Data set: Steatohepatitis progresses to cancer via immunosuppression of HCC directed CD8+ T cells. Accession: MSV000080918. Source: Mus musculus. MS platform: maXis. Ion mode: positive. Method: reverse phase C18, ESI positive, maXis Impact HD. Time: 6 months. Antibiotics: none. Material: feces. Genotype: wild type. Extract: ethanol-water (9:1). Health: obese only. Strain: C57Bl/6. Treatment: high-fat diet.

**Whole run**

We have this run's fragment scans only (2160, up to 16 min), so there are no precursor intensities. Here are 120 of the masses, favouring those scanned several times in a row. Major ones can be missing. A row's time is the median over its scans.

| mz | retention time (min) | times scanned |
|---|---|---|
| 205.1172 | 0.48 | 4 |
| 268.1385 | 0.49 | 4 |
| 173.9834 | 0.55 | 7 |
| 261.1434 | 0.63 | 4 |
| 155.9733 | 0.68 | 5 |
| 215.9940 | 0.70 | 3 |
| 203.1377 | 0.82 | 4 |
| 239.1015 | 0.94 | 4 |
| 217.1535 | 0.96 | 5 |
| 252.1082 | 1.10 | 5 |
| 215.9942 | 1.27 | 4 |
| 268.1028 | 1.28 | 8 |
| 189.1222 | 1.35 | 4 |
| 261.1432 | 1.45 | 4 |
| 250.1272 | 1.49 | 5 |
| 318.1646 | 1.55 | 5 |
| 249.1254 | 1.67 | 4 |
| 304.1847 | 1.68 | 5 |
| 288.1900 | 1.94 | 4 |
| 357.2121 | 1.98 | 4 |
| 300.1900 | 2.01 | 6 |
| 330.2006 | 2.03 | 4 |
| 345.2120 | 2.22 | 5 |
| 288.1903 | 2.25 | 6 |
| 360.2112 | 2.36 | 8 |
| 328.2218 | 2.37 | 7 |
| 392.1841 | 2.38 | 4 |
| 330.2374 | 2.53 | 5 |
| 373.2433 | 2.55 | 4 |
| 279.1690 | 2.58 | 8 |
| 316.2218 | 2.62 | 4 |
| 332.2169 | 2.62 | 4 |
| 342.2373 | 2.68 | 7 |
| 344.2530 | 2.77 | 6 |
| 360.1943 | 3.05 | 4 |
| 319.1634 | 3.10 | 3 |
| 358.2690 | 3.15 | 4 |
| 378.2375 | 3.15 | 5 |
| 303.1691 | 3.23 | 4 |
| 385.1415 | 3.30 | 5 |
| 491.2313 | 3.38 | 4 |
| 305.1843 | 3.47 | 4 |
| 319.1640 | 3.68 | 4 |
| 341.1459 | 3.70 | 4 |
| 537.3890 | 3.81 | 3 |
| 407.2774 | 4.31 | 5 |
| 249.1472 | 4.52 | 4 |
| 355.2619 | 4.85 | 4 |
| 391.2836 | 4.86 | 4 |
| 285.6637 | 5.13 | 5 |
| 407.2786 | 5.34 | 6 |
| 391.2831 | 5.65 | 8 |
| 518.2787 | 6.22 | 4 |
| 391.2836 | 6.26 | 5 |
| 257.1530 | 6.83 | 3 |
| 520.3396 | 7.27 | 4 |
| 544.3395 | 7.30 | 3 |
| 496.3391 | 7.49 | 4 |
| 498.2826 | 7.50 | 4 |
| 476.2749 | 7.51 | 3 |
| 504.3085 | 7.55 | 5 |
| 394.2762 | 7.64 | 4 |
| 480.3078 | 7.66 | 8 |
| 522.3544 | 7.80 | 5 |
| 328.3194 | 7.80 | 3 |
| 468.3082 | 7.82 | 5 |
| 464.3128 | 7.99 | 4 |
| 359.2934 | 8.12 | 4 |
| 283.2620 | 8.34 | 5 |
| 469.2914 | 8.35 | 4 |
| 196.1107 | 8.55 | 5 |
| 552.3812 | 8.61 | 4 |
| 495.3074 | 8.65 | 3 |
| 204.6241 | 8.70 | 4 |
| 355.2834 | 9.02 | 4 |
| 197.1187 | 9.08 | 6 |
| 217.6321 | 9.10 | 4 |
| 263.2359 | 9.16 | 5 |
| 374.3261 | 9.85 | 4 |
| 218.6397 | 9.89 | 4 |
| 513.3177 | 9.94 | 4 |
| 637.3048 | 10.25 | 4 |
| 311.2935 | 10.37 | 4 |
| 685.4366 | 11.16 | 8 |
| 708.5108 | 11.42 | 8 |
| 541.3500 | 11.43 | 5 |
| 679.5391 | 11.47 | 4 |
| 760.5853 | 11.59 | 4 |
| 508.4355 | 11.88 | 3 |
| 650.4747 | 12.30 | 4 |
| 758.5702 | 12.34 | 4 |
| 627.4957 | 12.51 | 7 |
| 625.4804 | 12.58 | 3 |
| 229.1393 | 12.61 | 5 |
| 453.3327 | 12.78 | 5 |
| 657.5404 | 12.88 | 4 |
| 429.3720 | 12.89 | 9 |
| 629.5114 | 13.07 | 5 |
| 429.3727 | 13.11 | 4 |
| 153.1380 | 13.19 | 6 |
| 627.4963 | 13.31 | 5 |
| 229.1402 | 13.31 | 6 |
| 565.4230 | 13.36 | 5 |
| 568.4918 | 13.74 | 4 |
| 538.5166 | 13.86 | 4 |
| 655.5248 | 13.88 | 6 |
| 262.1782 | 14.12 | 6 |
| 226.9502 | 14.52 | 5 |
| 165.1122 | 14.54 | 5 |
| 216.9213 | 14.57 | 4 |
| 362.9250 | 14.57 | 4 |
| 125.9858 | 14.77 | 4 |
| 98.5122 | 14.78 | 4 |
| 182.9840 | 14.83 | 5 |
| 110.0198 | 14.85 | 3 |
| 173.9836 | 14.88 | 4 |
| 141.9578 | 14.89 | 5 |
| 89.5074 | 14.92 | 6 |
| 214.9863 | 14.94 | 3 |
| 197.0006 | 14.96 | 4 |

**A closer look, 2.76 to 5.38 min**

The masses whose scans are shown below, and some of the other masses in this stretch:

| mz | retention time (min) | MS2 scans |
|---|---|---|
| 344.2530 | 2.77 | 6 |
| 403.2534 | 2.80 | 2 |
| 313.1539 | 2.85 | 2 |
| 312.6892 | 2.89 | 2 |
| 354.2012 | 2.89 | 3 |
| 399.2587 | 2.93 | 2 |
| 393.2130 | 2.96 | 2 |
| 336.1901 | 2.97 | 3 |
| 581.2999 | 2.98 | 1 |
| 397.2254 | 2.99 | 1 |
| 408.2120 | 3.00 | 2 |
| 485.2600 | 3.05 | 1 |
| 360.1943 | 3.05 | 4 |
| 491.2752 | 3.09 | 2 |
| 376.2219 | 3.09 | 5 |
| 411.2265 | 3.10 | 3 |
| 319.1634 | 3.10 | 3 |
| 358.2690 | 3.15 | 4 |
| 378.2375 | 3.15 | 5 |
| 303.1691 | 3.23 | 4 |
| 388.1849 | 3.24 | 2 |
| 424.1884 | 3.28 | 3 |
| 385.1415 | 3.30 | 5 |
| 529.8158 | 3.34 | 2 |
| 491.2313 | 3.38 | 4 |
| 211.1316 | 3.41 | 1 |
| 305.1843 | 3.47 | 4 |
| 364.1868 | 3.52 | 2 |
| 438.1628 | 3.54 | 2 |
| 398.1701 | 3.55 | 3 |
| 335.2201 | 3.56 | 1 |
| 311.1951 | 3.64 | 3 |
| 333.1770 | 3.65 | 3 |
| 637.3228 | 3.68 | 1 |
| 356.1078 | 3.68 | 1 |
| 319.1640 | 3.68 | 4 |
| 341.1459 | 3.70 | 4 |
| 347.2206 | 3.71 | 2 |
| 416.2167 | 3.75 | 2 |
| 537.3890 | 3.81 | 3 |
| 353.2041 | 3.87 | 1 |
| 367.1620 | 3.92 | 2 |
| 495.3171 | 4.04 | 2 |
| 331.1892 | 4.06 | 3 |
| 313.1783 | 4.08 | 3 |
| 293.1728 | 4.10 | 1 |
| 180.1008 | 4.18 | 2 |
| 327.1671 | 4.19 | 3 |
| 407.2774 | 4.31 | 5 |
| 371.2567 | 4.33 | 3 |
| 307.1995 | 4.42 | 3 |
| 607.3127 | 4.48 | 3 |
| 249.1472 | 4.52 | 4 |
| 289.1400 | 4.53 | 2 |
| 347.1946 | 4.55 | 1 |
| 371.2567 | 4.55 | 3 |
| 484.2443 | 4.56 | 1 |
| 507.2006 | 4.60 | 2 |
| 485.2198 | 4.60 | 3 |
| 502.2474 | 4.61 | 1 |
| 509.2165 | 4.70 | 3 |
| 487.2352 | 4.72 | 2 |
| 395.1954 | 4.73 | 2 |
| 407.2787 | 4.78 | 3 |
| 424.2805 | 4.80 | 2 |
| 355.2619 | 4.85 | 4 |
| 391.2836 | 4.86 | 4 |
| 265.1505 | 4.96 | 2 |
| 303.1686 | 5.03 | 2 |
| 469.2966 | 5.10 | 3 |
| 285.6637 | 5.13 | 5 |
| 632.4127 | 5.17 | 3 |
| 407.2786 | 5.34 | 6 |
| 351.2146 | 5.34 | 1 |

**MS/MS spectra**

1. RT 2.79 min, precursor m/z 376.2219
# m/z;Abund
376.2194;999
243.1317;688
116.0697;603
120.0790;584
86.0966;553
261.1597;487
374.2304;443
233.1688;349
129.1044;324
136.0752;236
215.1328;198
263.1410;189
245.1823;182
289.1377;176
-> Likely formula C20H29N3O4 ([M+H]+, ion C20H30N3O4+).
Peaks:
86.0966 C5H12N+
116.0697 C5H10NO2+
120.0790 C8H10N+
136.0752 C8H10NO+
243.1317 C11H19N2O4+
261.1597 C15H21N2O2+
263.1410 C19H19O+
376.2194 C20H30N3O4+ (precursor)
Ranked candidates for C20H29N3O4 [M+H]+:
Leu-Phe-Pro, CC(C)CC(N)C(=O)NC(Cc1ccccc1)C(=O)N1CCCC1C(=O)O 20%
Ile-Phe-Pro, CCC(C)C(N)C(=O)NC(Cc1ccccc1)C(=O)N1CCCC1C(=O)O 18%
Phe-Leu-Pro, CC(C)CC(NC(=O)C(N)Cc1ccccc1)C(=O)N1CCCC1C(=O)O 5%
Phe-Ile-Pro, CCC(C)C(NC(=O)C(N)Cc1ccccc1)C(=O)N1CCCC1C(=O)O 4%
none of these 53%

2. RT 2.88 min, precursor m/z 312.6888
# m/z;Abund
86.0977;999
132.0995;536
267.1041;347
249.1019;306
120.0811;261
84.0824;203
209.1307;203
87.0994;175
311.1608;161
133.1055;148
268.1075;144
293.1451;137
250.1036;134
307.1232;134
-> Unassigned.

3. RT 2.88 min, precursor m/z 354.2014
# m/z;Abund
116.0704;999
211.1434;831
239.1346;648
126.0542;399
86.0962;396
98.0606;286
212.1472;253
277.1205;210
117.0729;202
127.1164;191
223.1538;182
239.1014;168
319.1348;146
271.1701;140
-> Tentative composition C17H28N3O5+.
Peaks:
86.0962 C5H12N+
98.0606 C5H8NO+
116.0704 C5H10NO2+
126.0542 C6H8NO2+
211.1434 C11H19N2O2+
223.1538 C10H23O5+
239.1014 C11H15N2O4+

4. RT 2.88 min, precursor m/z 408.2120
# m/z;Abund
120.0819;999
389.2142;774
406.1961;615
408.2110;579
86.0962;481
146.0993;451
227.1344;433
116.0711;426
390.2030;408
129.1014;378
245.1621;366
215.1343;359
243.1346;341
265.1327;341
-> Tentative composition C20H30N3O6+. A better scan would help confirm this.

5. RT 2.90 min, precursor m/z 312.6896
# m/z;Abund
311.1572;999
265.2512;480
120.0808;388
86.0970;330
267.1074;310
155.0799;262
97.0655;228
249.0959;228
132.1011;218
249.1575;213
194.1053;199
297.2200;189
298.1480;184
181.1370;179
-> Small ions: 97.0655 C6H9O+, 86.0970 C5H12N+.

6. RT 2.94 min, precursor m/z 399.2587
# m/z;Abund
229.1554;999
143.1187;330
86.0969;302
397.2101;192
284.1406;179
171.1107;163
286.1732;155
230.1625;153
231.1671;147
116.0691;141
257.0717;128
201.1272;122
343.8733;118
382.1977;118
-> Tentative composition C19H35N4O5+.
Peaks:
86.0969 C5H12N+
171.1107 C8H15N2O2+
201.1272 C14H17O+
229.1554 C11H21N2O3+
286.1732 C13H24N3O4+

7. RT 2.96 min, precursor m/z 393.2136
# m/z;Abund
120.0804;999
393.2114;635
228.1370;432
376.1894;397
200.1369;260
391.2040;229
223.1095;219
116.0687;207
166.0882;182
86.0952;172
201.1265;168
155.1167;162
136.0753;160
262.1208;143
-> Tentative composition C19H29N4O5+. A better scan would help confirm this.
Peaks:
86.0952 C5H12N+
120.0804 C8H10N+
136.0753 C8H10NO+
155.1167 C8H15N2O+
200.1369 C9H18N3O2+
201.1265 C14H17O+
223.1095 C16H15O+
228.1370 C15H18NO+
262.1208 C18H16NO+
393.2114 C19H29N4O5+ (precursor)

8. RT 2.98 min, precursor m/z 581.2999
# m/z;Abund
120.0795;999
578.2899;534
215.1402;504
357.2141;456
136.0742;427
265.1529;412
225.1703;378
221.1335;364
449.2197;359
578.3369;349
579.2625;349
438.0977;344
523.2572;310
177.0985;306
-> Tentative composition C28H42N6NaO6+. This ion alone may not settle the call.
Peaks:
120.0795 C8H10N+
215.1402 C13H20NaO+
221.1335 C6H17N6O3+
225.1703 C11H21N4O+
449.2197 C25H29N4O4+

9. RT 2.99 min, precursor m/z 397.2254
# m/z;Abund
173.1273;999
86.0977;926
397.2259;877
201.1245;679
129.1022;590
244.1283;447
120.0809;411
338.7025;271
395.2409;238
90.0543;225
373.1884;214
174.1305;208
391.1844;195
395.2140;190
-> Small ions: 120.0809 C8H10N+, 90.0543 C3H8NO2+.

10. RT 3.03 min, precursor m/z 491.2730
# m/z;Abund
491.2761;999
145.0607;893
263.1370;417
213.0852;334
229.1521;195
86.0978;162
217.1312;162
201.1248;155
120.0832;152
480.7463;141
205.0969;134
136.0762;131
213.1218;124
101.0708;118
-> Small ions: 136.0762 C8H10NO+, 101.0708 C4H9N2O+.

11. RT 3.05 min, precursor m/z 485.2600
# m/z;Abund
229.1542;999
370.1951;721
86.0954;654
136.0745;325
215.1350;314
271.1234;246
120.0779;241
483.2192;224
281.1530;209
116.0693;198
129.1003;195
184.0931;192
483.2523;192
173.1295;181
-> Small ions: 116.0693 C5H10NO2+, 86.0954 C5H12N+.

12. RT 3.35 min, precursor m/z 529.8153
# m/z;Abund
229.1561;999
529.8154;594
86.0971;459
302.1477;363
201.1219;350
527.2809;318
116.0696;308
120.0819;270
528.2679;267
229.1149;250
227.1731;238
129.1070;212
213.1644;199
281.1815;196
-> Small ions: 116.0696 C5H10NO2+, 86.0971 C5H12N+.

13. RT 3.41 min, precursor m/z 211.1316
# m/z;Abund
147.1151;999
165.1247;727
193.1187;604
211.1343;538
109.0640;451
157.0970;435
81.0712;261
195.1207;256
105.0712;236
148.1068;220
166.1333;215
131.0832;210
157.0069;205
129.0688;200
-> Losses from the precursor: CH2O2 + H2O to 147.1151.

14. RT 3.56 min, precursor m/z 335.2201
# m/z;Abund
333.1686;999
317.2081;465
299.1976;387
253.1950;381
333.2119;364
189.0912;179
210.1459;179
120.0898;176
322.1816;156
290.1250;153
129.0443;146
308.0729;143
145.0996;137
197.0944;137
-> Likely formula C20H30O4 ([M+H]+, ion C20H31O4+). Some main peaks are unassigned, so the spectrum may be mixed.

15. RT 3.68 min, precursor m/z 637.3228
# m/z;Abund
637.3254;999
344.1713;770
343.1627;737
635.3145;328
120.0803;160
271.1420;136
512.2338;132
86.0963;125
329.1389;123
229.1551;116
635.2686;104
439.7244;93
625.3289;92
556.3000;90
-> Small ions: 120.0803 C8H10N+, 86.0963 C5H12N+.

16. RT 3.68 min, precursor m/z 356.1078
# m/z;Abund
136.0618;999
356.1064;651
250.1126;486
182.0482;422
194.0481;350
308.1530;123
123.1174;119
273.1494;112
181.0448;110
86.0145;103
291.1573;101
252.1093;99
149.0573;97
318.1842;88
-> Small ions: 123.1174 C9H15+. Formula candidates: C15H19FN3O4S+, score 0.46.

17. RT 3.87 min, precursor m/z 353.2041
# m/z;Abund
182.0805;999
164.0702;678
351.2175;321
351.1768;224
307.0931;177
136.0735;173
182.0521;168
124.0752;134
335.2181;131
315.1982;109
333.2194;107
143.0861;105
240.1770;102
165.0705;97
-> Tentative composition C18H29N2O5+. A better scan would help confirm this.
Peaks:
124.0752 C7H10NO+
143.0861 C11H11+
164.0702 C9H10NO2+
165.0705 C13H9+
182.0805 C9H12NO3+

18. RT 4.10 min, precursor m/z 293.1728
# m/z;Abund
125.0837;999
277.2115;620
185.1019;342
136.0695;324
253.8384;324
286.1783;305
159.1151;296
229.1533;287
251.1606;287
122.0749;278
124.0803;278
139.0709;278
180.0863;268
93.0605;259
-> Tentative composition C17H25O4+. A better scan would help confirm this. Some main peaks are unassigned, so the spectrum may be mixed.

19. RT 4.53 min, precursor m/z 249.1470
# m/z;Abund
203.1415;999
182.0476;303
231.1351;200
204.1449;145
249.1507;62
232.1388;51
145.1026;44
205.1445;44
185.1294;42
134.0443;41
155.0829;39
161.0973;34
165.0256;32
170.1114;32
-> Likely formula C15H20O3 ([M+H]+, ion C15H21O3+). A better scan would help confirm this.
Peaks:
203.1415 C14H19O+ (loss of CH2O2)

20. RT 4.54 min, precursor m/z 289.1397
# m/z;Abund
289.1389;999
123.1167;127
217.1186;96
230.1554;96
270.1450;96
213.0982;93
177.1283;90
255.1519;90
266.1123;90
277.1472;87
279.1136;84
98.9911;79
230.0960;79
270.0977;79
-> Tentative composition C15H22NaO4+.

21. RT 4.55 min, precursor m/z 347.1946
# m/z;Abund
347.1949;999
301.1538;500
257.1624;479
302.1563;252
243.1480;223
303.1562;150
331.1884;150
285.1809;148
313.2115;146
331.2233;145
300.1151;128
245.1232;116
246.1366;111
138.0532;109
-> Losses from the precursor: C2H6O to 301.1538.

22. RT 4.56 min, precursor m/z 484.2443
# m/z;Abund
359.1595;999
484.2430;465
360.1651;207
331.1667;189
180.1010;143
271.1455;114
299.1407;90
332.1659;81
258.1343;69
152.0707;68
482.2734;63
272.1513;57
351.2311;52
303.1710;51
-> Tentative composition C26H34N3O6+.
Peaks:
152.0707 C8H10NO2+
180.1010 C10H14NO2+
258.1343 C12H20NO5+
271.1455 C21H19+
332.1659 C22H22NO2+
351.2311 C24H31O2+
359.1595 C19H23N2O5+
484.2430 C26H34N3O6+ (precursor)

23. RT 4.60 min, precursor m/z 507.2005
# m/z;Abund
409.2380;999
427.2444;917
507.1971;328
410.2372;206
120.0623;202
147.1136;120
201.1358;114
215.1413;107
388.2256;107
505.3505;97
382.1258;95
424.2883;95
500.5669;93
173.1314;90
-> Tentative composition C24H36NaO8S+.

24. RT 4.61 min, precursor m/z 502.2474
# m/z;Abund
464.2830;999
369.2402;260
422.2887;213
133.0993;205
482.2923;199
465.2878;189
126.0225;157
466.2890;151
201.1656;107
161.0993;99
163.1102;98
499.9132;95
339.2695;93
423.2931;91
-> Tentative composition C21H36N5O9+. This spectrum alone may not be enough to confirm it. Some main peaks are unassigned, so the spectrum may be mixed.

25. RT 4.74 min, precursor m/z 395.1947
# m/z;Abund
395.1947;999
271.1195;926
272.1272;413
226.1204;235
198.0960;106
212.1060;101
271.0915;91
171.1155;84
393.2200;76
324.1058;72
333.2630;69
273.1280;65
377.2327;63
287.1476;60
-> Tentative composition C23H27N2O4+.
Peaks:
171.1155 C13H15+
212.1060 C14H14NO+
226.1204 C15H16NO+
272.1272 C16H18NO3+
395.1947 C23H27N2O4+ (precursor)

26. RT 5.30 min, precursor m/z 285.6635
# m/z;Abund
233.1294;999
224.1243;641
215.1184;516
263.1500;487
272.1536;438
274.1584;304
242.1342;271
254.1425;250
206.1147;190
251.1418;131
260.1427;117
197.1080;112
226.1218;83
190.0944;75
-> Unknown.

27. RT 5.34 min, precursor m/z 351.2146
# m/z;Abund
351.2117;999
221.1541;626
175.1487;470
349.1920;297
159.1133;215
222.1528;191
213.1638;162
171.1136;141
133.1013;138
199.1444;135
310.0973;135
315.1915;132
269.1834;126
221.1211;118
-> Losses from the precursor: 2 H2O to 315.1915. Small ions: 133.1013 C10H13+.

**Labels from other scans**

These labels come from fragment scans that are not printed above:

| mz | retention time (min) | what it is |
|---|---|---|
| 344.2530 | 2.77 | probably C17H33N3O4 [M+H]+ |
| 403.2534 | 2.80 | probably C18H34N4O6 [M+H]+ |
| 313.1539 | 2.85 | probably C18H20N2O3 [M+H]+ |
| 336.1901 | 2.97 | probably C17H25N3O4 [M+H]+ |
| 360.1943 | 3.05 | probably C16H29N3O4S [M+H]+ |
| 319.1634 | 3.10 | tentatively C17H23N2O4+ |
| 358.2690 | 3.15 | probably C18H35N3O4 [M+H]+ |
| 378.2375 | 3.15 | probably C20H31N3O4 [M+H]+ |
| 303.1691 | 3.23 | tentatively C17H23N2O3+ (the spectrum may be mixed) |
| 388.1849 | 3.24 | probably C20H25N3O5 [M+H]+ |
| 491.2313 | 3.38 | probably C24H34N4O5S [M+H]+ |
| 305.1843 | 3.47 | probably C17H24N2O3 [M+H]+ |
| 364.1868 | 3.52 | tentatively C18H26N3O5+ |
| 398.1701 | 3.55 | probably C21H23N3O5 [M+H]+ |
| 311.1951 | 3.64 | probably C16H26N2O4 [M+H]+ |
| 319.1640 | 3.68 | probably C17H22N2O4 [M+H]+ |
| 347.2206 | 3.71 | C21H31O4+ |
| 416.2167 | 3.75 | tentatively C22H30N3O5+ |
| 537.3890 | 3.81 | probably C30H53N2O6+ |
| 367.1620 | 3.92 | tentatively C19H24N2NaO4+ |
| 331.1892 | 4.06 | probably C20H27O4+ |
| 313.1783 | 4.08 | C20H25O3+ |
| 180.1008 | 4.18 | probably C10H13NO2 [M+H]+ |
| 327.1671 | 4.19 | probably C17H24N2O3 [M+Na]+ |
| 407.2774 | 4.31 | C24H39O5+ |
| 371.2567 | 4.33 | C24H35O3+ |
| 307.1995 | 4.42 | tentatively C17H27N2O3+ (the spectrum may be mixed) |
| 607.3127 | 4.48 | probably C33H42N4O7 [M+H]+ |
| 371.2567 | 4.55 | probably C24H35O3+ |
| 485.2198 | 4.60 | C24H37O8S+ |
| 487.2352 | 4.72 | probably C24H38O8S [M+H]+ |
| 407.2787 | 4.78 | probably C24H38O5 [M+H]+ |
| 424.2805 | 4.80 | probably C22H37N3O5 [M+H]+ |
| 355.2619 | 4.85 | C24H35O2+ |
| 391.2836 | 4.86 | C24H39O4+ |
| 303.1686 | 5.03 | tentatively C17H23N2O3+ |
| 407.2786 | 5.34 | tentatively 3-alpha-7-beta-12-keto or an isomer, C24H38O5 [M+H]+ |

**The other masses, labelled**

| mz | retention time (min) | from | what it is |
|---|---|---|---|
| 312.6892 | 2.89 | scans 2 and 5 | unassigned |
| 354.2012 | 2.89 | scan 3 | tentatively C17H28N3O5+ |
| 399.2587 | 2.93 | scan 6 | tentatively C19H35N4O5+ |
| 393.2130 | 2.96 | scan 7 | tentatively C19H29N4O5+ |
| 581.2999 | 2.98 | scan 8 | tentatively C28H42N6NaO6+ |
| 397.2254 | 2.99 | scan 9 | unassigned |
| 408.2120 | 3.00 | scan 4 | tentatively C20H30N3O6+ |
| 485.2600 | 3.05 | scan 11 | unassigned |
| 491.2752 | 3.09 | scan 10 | unassigned |
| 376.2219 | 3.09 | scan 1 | probably C20H29N3O4 [M+H]+ |
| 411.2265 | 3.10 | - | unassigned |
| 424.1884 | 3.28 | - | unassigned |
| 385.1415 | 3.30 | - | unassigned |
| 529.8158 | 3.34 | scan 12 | unassigned |
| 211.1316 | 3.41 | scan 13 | unassigned |
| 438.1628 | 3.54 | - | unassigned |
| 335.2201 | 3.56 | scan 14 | probably C20H30O4 [M+H]+ (the spectrum may be mixed) |
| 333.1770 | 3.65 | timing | probably [M+Na]+ of the molecule that gives 311.1951 (C16H26N2O4) |
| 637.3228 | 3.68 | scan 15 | unassigned |
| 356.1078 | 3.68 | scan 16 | unassigned |
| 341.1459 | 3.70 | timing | probably [M+Na]+ of the molecule that gives 319.1640 (C17H22N2O4) |
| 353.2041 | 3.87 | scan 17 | tentatively C18H29N2O5+ |
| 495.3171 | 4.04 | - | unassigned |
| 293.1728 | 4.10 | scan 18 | tentatively C17H25O4+ (the spectrum may be mixed) |
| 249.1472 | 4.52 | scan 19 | probably C15H20O3 [M+H]+ |
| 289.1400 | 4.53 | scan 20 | tentatively C15H22NaO4+ |
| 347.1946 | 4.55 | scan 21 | unassigned |
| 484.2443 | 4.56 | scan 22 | tentatively C26H34N3O6+ |
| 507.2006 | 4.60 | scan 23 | tentatively C24H36NaO8S+ |
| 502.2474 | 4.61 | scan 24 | tentatively C21H36N5O9+ (the spectrum may be mixed) |
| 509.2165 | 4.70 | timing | probably [M+Na]+ of the molecule that gives 487.2352 (C24H38O8S) |
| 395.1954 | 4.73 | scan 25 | tentatively C23H27N2O4+ |
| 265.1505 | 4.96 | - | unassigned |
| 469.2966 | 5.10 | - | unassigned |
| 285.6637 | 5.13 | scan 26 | unassigned |
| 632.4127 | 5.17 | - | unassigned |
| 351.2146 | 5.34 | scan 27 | unassigned |

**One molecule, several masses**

- At 3.64 min, 2 masses probably come from one molecule, C16H26N2O4: 311.1951 [M+H]+ and 333.1770 [M+Na]+.
- At 3.68 min, 2 masses probably come from one molecule, C17H22N2O4: 319.1640 [M+H]+ and 341.1459 [M+Na]+.
- At 4.72 min, 2 masses probably come from one molecule, C24H38O8S: 487.2352 [M+H]+ and 509.2165 [M+Na]+.